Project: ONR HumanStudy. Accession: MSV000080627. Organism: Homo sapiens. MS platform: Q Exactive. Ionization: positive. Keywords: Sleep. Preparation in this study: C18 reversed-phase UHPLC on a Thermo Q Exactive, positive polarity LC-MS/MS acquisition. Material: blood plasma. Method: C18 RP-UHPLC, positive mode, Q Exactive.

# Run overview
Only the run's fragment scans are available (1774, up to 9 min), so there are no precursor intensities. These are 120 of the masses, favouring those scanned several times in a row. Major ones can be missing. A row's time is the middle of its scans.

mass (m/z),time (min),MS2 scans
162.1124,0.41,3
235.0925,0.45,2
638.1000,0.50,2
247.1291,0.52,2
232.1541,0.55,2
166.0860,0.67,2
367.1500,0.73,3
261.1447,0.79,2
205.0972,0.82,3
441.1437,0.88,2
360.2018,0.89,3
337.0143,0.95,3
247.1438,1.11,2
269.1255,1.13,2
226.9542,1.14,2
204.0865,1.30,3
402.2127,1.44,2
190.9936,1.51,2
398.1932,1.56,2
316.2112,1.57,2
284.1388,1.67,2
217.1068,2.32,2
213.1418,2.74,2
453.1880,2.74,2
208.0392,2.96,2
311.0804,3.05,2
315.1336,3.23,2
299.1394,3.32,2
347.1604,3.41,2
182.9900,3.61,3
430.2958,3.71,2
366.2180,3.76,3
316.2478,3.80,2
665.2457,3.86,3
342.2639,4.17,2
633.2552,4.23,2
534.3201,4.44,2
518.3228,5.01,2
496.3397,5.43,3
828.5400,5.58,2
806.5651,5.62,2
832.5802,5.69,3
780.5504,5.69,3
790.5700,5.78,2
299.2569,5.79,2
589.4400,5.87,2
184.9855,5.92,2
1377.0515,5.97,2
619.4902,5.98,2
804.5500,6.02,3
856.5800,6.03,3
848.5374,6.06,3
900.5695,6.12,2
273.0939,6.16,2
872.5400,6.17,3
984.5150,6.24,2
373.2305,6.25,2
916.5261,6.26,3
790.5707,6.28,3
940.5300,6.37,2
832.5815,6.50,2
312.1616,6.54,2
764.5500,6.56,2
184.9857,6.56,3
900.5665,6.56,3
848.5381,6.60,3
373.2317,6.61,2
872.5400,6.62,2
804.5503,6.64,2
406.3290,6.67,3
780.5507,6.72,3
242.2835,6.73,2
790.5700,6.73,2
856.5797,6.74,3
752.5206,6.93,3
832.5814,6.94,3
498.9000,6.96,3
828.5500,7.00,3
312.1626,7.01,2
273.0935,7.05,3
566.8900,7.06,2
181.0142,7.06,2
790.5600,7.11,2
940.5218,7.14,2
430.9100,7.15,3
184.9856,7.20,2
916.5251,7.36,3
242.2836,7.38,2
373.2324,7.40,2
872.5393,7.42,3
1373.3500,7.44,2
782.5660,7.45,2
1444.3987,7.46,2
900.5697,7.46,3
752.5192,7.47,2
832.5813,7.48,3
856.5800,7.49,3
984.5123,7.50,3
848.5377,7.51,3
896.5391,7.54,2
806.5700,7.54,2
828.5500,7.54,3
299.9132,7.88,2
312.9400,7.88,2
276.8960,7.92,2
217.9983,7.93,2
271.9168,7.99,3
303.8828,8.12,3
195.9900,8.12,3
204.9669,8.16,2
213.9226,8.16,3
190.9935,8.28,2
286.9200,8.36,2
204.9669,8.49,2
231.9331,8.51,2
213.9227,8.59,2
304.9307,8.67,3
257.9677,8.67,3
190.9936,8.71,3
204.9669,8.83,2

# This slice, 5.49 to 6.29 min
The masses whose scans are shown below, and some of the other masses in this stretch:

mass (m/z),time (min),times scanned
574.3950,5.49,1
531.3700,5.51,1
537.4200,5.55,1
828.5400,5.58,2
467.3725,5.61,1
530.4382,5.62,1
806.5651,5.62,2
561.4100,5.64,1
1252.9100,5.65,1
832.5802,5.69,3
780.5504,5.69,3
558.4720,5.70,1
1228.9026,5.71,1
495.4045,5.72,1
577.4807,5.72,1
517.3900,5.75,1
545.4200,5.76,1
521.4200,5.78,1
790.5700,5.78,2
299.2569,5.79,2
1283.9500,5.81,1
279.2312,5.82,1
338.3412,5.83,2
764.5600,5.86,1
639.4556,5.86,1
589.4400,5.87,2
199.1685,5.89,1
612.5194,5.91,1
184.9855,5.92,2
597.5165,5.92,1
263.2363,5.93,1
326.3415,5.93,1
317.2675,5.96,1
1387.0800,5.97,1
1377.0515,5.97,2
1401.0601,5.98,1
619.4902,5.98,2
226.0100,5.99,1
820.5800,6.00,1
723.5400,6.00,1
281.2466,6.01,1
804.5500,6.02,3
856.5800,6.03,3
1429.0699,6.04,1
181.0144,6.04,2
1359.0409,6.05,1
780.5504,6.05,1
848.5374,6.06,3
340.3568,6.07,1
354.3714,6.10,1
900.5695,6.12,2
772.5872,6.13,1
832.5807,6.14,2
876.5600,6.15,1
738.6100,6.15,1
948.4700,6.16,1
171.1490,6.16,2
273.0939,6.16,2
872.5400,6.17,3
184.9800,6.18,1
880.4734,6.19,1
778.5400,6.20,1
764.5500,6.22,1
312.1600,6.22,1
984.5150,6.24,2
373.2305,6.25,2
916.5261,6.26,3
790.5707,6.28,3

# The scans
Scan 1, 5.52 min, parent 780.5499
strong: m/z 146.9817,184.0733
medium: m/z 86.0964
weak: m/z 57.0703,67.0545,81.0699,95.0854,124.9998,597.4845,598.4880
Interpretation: Probably PC 36:5, C44H78NO8P, as [M+H]+.
Annotated peaks:
184.0733 = C5H15NO4P+
124.9998 = C2H6O4P+
86.0964 = C5H12N+

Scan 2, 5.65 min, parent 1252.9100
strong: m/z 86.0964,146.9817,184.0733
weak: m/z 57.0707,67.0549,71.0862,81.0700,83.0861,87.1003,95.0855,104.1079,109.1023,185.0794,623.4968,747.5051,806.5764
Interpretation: Low-mass fragments fit 95.0855 C7H11+, 86.0964 C5H12N+, 81.0700 C6H9+, 57.0707 C4H9+.

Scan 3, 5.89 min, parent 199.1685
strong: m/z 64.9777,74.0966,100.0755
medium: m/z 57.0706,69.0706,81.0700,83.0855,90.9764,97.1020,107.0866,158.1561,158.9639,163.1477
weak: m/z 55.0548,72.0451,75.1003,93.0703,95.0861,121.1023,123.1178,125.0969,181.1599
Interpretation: Ion formula C12H23O2+; adduct and structure open. Much of the strong signal is not assigned to this ion.

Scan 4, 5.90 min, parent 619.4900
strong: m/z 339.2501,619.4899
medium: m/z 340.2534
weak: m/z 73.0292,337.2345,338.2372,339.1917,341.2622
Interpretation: Best ion formula, uncertain: C36H68NaO6+.
Annotated peaks:
619.4899 = C36H68NaO6+ precursor
339.2501 = C18H36NaO4+
337.2345 = C18H34NaO4+

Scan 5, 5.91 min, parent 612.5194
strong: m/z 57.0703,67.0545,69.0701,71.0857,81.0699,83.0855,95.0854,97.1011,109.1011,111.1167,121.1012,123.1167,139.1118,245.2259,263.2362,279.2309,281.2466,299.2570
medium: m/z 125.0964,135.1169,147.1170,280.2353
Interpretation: Best ion formula, uncertain: C36H70NO6+.
Annotated peaks:
299.2570 = C18H35O3+
281.2466 = C18H33O2+
279.2309 = C18H31O2+
263.2362 = C18H31O+
245.2259 = C18H29+
147.1170 = C11H15+
139.1118 = C9H15O+
135.1169 = C10H15+
125.0964 = C8H13O+
123.1167 = C9H15+
121.1012 = C9H13+
111.1167 = C8H15+
109.1011 = C8H13+
97.1011 = C7H13+
95.0854 = C7H11+
83.0855 = C6H11+
81.0699 = C6H9+
71.0857 = C5H11+
69.0701 = C5H9+
67.0545 = C5H7+
57.0703 = C4H9+

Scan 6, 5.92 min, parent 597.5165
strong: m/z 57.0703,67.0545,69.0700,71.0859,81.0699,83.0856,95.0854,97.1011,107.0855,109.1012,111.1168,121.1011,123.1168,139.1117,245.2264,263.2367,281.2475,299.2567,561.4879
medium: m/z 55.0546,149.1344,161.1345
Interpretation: Formula candidates: C35H69N2O5+, score 0.61. If right, neutral C35H68N2O5, [M+H]+. Under C35H69N2O5+: fragment formulas: 299.2567 C18H35O3+, 281.2475 C18H33O2+, 263.2367 C18H31O+, 245.2264 C18H29+, 139.1117 C9H15O+, 123.1168 C9H15+, 121.1011 C9H13+, 111.1168 C8H15+, 109.1012 C8H13+, 107.0855 C8H11+, 97.1011 C7H13+, 95.0854 C7H11+, 83.0856 C6H11+, 81.0699 C6H9+, 71.0859 C5H11+, 69.0700 C5H9+, 67.0545 C5H7+, 57.0703 C4H9+, 55.0546 C4H7+.

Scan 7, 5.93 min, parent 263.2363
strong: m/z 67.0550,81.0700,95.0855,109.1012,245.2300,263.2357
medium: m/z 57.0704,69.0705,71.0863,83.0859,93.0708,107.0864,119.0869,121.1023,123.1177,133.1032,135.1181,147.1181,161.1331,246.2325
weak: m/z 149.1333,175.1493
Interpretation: Ion formula C18H31O+; adduct and structure open. Class: Fatty Acyls.
Annotated peaks:
263.2357 = C18H31O+ precursor
161.1331 = C12H17+
149.1333 = C11H17+
123.1177 = C9H15+
109.1012 = C8H13+
107.0864 = C8H11+
95.0855 = C7H11+
93.0708 = C7H9+
83.0859 = C6H11+
81.0700 = C6H9+
71.0863 = C5H11+
69.0705 = C5H9+
67.0550 = C5H7+
57.0704 = C4H9+

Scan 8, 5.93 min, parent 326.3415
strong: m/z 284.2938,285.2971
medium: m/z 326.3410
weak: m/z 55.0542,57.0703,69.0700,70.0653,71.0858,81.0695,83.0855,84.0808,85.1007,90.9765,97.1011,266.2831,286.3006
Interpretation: Ion formula C21H44NO+; adduct and structure open.
Annotated peaks:
326.3410 = C21H44NO+ precursor
284.2938 = C18H38NO+ loss of C3H6
97.1011 = C7H13+
84.0808 = C5H10N+
83.0855 = C6H11+
71.0858 = C5H11+
70.0653 = C4H8N+
69.0700 = C5H9+
57.0703 = C4H9+

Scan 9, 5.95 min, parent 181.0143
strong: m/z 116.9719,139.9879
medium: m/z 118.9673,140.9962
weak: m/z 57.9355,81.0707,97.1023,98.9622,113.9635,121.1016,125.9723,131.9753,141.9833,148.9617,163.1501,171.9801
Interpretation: Likely inorganic or metal-containing ion.

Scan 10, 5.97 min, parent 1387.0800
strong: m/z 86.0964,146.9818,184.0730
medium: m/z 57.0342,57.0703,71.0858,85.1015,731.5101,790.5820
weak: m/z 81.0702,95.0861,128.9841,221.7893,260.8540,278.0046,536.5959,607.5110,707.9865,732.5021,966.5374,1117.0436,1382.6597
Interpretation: Low-mass fragments fit 86.0964 C5H12N+, 85.1015 C6H13+, 71.0858 C5H11+, 57.0703 C4H9+, 57.0342 C3H5O+.

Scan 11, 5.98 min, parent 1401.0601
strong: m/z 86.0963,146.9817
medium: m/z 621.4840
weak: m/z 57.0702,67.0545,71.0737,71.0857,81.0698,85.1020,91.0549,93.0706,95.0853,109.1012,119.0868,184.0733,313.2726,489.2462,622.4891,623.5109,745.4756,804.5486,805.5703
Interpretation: Low-mass fragments fit 95.0853 C7H11+, 86.0963 C5H12N+, 81.0698 C6H9+.

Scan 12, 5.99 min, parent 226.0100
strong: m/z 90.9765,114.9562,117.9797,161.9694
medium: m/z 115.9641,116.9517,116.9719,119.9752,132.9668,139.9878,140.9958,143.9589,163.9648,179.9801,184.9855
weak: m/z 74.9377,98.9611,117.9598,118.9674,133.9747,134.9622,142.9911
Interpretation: Likely inorganic or metal-containing ion.

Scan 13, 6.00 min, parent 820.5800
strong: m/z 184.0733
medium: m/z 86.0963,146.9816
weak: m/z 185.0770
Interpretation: C47H83NO8P+; most likely C47H82NO8P as [M+H]+. No structure assigned. Class: Glycerophospholipids.
Annotated peaks:
184.0733 = C5H15NO4P+
86.0963 = C5H12N+

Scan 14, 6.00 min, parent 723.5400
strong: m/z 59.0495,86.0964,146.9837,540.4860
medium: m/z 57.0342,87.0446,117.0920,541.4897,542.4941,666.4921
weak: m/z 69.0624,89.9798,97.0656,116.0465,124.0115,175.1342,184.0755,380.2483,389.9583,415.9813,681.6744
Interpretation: C39H77N2NaO6P+; most likely C39H77N2O6P as [M+Na]+. No structure assigned. Class: Sphingolipids. A better scan would help confirm this.
Annotated peaks:
184.0755 = C12H10NO+
146.9837 = C4H4O4P+
116.0465 = C6H7NNa+
97.0656 = C6H9O+
87.0446 = C4H7O2+
86.0964 = C5H12N+
59.0495 = C3H7O+
57.0342 = C3H5O+

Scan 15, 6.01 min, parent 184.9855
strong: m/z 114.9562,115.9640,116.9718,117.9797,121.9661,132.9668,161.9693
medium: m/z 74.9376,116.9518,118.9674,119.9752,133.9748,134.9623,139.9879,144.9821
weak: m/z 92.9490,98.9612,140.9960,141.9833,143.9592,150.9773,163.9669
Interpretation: Likely inorganic or metal-containing ion.

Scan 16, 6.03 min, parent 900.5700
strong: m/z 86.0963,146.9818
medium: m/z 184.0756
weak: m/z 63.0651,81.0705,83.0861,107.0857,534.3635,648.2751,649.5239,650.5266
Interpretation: Best ion formula, uncertain: C49H84NNaO10P+. Another ion of the same compound would help confirm this.
Annotated peaks:
184.0756 = C12H10NO+
146.9818 = C2H5NaO4P+
86.0963 = C5H12N+
83.0861 = C6H11+
81.0705 = C6H9+

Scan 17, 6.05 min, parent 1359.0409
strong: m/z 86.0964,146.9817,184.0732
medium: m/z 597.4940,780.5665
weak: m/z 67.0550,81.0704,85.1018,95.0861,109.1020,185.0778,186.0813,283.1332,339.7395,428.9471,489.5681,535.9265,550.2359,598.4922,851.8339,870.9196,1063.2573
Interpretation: Low-mass fragments fit 86.0964 C5H12N+, 81.0704 C6H9+.

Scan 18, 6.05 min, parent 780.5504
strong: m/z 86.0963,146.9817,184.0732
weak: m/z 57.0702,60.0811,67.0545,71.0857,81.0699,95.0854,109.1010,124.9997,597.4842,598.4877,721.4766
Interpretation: Tentatively the lipid PC 36:5 (C44H78NO8P, [M+H]+).
Annotated peaks:
184.0732 = C5H15NO4P+
124.9997 = C2H6O4P+
95.0854 = C7H11+
86.0963 = C5H12N+
81.0699 = C6H9+

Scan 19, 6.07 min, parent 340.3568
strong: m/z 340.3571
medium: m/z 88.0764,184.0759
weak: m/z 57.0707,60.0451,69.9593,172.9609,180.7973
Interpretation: Formula candidates: C22H46NO+, score 0.87. If right, neutral C22H45NO, [M+H]+. Under C22H46NO+: fragments: 88.0764 C4H10NO+, 60.0451 C2H6NO+, 57.0707 C4H9+.

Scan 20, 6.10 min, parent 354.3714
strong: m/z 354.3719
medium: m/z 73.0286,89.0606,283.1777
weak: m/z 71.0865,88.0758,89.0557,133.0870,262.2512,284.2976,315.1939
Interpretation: Best ion formula, uncertain: C23H48NO+. A better scan would help confirm this.

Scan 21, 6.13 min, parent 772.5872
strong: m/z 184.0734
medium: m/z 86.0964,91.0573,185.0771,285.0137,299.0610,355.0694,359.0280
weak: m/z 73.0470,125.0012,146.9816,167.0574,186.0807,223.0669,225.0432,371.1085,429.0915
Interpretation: Best ion formula, uncertain: C43H83NO8P+.
Annotated peaks:
184.0734 = C5H15NO4P+
86.0964 = C5H12N+

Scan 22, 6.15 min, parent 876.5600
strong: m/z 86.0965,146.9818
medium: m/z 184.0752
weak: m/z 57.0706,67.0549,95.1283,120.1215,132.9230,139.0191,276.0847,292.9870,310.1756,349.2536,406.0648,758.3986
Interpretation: Low-mass fragments fit 86.0965 C5H12N+, 67.0549 C5H7+.

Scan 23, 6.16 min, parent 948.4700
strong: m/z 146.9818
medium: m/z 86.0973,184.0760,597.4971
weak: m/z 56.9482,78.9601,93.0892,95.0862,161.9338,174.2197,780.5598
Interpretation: Low-mass fragments fit 95.0862 C7H11+, 86.0973 C5H12N+.

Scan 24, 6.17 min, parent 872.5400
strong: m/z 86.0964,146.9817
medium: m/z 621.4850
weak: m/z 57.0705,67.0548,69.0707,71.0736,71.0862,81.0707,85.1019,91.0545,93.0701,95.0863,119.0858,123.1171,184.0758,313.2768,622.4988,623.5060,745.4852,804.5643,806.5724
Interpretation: Low-mass fragments fit 95.0863 C7H11+, 86.0964 C5H12N+, 81.0707 C6H9+.

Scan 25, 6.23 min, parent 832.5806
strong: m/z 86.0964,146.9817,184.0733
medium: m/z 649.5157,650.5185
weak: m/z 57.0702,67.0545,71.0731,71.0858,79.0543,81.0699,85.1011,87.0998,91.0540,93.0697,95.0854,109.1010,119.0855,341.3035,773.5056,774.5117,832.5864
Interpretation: C46H84NNaO8P+; most likely C46H84NO8P as [M+Na]+. No structure assigned. Class: Glycerophospholipids.
Annotated peaks:
832.5864 = C46H84NNaO8P+ precursor
773.5056 = C43H75NaO8P+ loss of C3H9N
341.3035 = C21H41O3+
146.9817 = C2H5NaO4P+
95.0854 = C7H11+
93.0697 = C7H9+
91.0540 = C7H7+
86.0964 = C5H12N+
85.1011 = C6H13+
81.0699 = C6H9+
71.0858 = C5H11+
67.0545 = C5H7+
57.0702 = C4H9+

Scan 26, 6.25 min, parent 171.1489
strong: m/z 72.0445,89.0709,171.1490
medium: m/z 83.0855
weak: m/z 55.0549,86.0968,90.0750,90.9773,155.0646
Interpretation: C9H19N2O+; most likely C9H18N2O as [M+H]+. No structure assigned.
Annotated peaks:
171.1490 = C9H19N2O+ precursor
89.0709 = C3H9N2O+ loss of C6H10
86.0968 = C5H12N+ loss of C4H7NO
83.0855 = C6H11+ loss of C3H8N2O
72.0445 = C3H6NO+ loss of C6H13N
Possible structures for C9H18N2O [M+H]+ (probability):
3-Cyclohexyl-1,1-dimethylurea, CN(C)C(=O)NC1CCCCC1 (28%)
other (72%)

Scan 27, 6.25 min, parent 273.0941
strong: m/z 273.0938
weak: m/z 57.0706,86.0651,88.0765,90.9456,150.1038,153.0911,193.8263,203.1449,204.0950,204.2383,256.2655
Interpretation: Best ion formula, uncertain: C10H18NaO7+. Another ion of the same compound would help confirm this.

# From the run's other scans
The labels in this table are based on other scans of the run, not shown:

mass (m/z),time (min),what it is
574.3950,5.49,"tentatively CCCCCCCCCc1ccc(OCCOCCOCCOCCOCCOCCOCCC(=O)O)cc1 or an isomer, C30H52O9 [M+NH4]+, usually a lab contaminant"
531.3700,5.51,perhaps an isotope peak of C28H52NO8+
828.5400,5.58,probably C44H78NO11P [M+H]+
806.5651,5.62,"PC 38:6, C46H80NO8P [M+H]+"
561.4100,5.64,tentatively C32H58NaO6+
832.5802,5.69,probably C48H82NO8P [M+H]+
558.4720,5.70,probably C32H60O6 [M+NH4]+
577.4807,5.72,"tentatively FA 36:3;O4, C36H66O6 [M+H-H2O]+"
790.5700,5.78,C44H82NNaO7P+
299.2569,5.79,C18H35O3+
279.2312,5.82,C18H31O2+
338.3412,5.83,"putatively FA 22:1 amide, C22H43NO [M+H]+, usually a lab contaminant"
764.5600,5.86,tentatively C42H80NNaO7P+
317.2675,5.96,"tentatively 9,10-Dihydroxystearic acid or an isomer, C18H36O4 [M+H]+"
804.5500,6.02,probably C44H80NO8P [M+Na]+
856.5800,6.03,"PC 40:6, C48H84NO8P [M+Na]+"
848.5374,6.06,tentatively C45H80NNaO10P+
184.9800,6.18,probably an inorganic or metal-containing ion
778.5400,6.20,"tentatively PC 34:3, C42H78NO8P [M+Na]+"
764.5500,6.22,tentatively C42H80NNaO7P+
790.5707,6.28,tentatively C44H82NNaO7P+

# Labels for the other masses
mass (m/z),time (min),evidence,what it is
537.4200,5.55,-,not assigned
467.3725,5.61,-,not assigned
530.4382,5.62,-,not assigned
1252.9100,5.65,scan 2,not assigned
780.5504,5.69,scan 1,"likely PC 36:5, C44H78NO8P [M+H]+"
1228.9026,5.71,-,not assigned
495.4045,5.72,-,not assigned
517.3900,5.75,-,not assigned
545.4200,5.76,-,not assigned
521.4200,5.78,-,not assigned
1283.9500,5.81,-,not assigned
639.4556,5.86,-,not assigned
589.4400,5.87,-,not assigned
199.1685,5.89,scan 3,probably C12H23O2+ (the spectrum may be mixed)
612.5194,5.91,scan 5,tentatively C36H70NO6+
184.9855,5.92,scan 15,probably an inorganic or metal-containing ion
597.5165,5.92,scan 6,not assigned
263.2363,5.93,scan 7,C18H31O+
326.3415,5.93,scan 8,C21H44NO+
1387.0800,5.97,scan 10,not assigned
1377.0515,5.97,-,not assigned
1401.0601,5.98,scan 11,not assigned
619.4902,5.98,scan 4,tentatively C36H68NaO6+
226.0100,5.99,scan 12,probably an inorganic or metal-containing ion
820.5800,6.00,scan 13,probably C47H82NO8P [M+H]+
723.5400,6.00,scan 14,probably C39H77N2O6P [M+Na]+
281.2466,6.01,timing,"probably [M+H-2H2O]+ of the molecule that gives 317.2675 (tentatively 9,10-Dihydroxystearic acid or an isomer)"
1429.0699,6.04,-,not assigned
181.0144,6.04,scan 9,probably an inorganic or metal-containing ion
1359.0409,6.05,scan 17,not assigned
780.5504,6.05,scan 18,"tentatively PC 36:5, C44H78NO8P [M+H]+"
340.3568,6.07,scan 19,not assigned
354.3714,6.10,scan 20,tentatively C23H48NO+
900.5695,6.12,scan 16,tentatively C49H84NNaO10P+
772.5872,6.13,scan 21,tentatively C43H83NO8P+
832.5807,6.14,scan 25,probably C46H84NO8P [M+Na]+
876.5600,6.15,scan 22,not assigned
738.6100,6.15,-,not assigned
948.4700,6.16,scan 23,not assigned
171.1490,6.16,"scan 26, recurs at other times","probably C9H18N2O [M+H]+ (perhaps background, or a peak's tail)"
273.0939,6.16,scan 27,tentatively C10H18NaO7+
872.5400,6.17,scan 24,not assigned
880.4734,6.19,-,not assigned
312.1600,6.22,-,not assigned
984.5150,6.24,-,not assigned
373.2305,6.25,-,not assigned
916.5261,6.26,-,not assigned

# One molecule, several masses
- At 5.96 min, 2 masses probably come from one molecule, tentatively 9,10-Dihydroxystearic acid or an isomer (C18H36O4): 317.2675 [M+H]+ and 281.2466 [M+H-2H2O]+.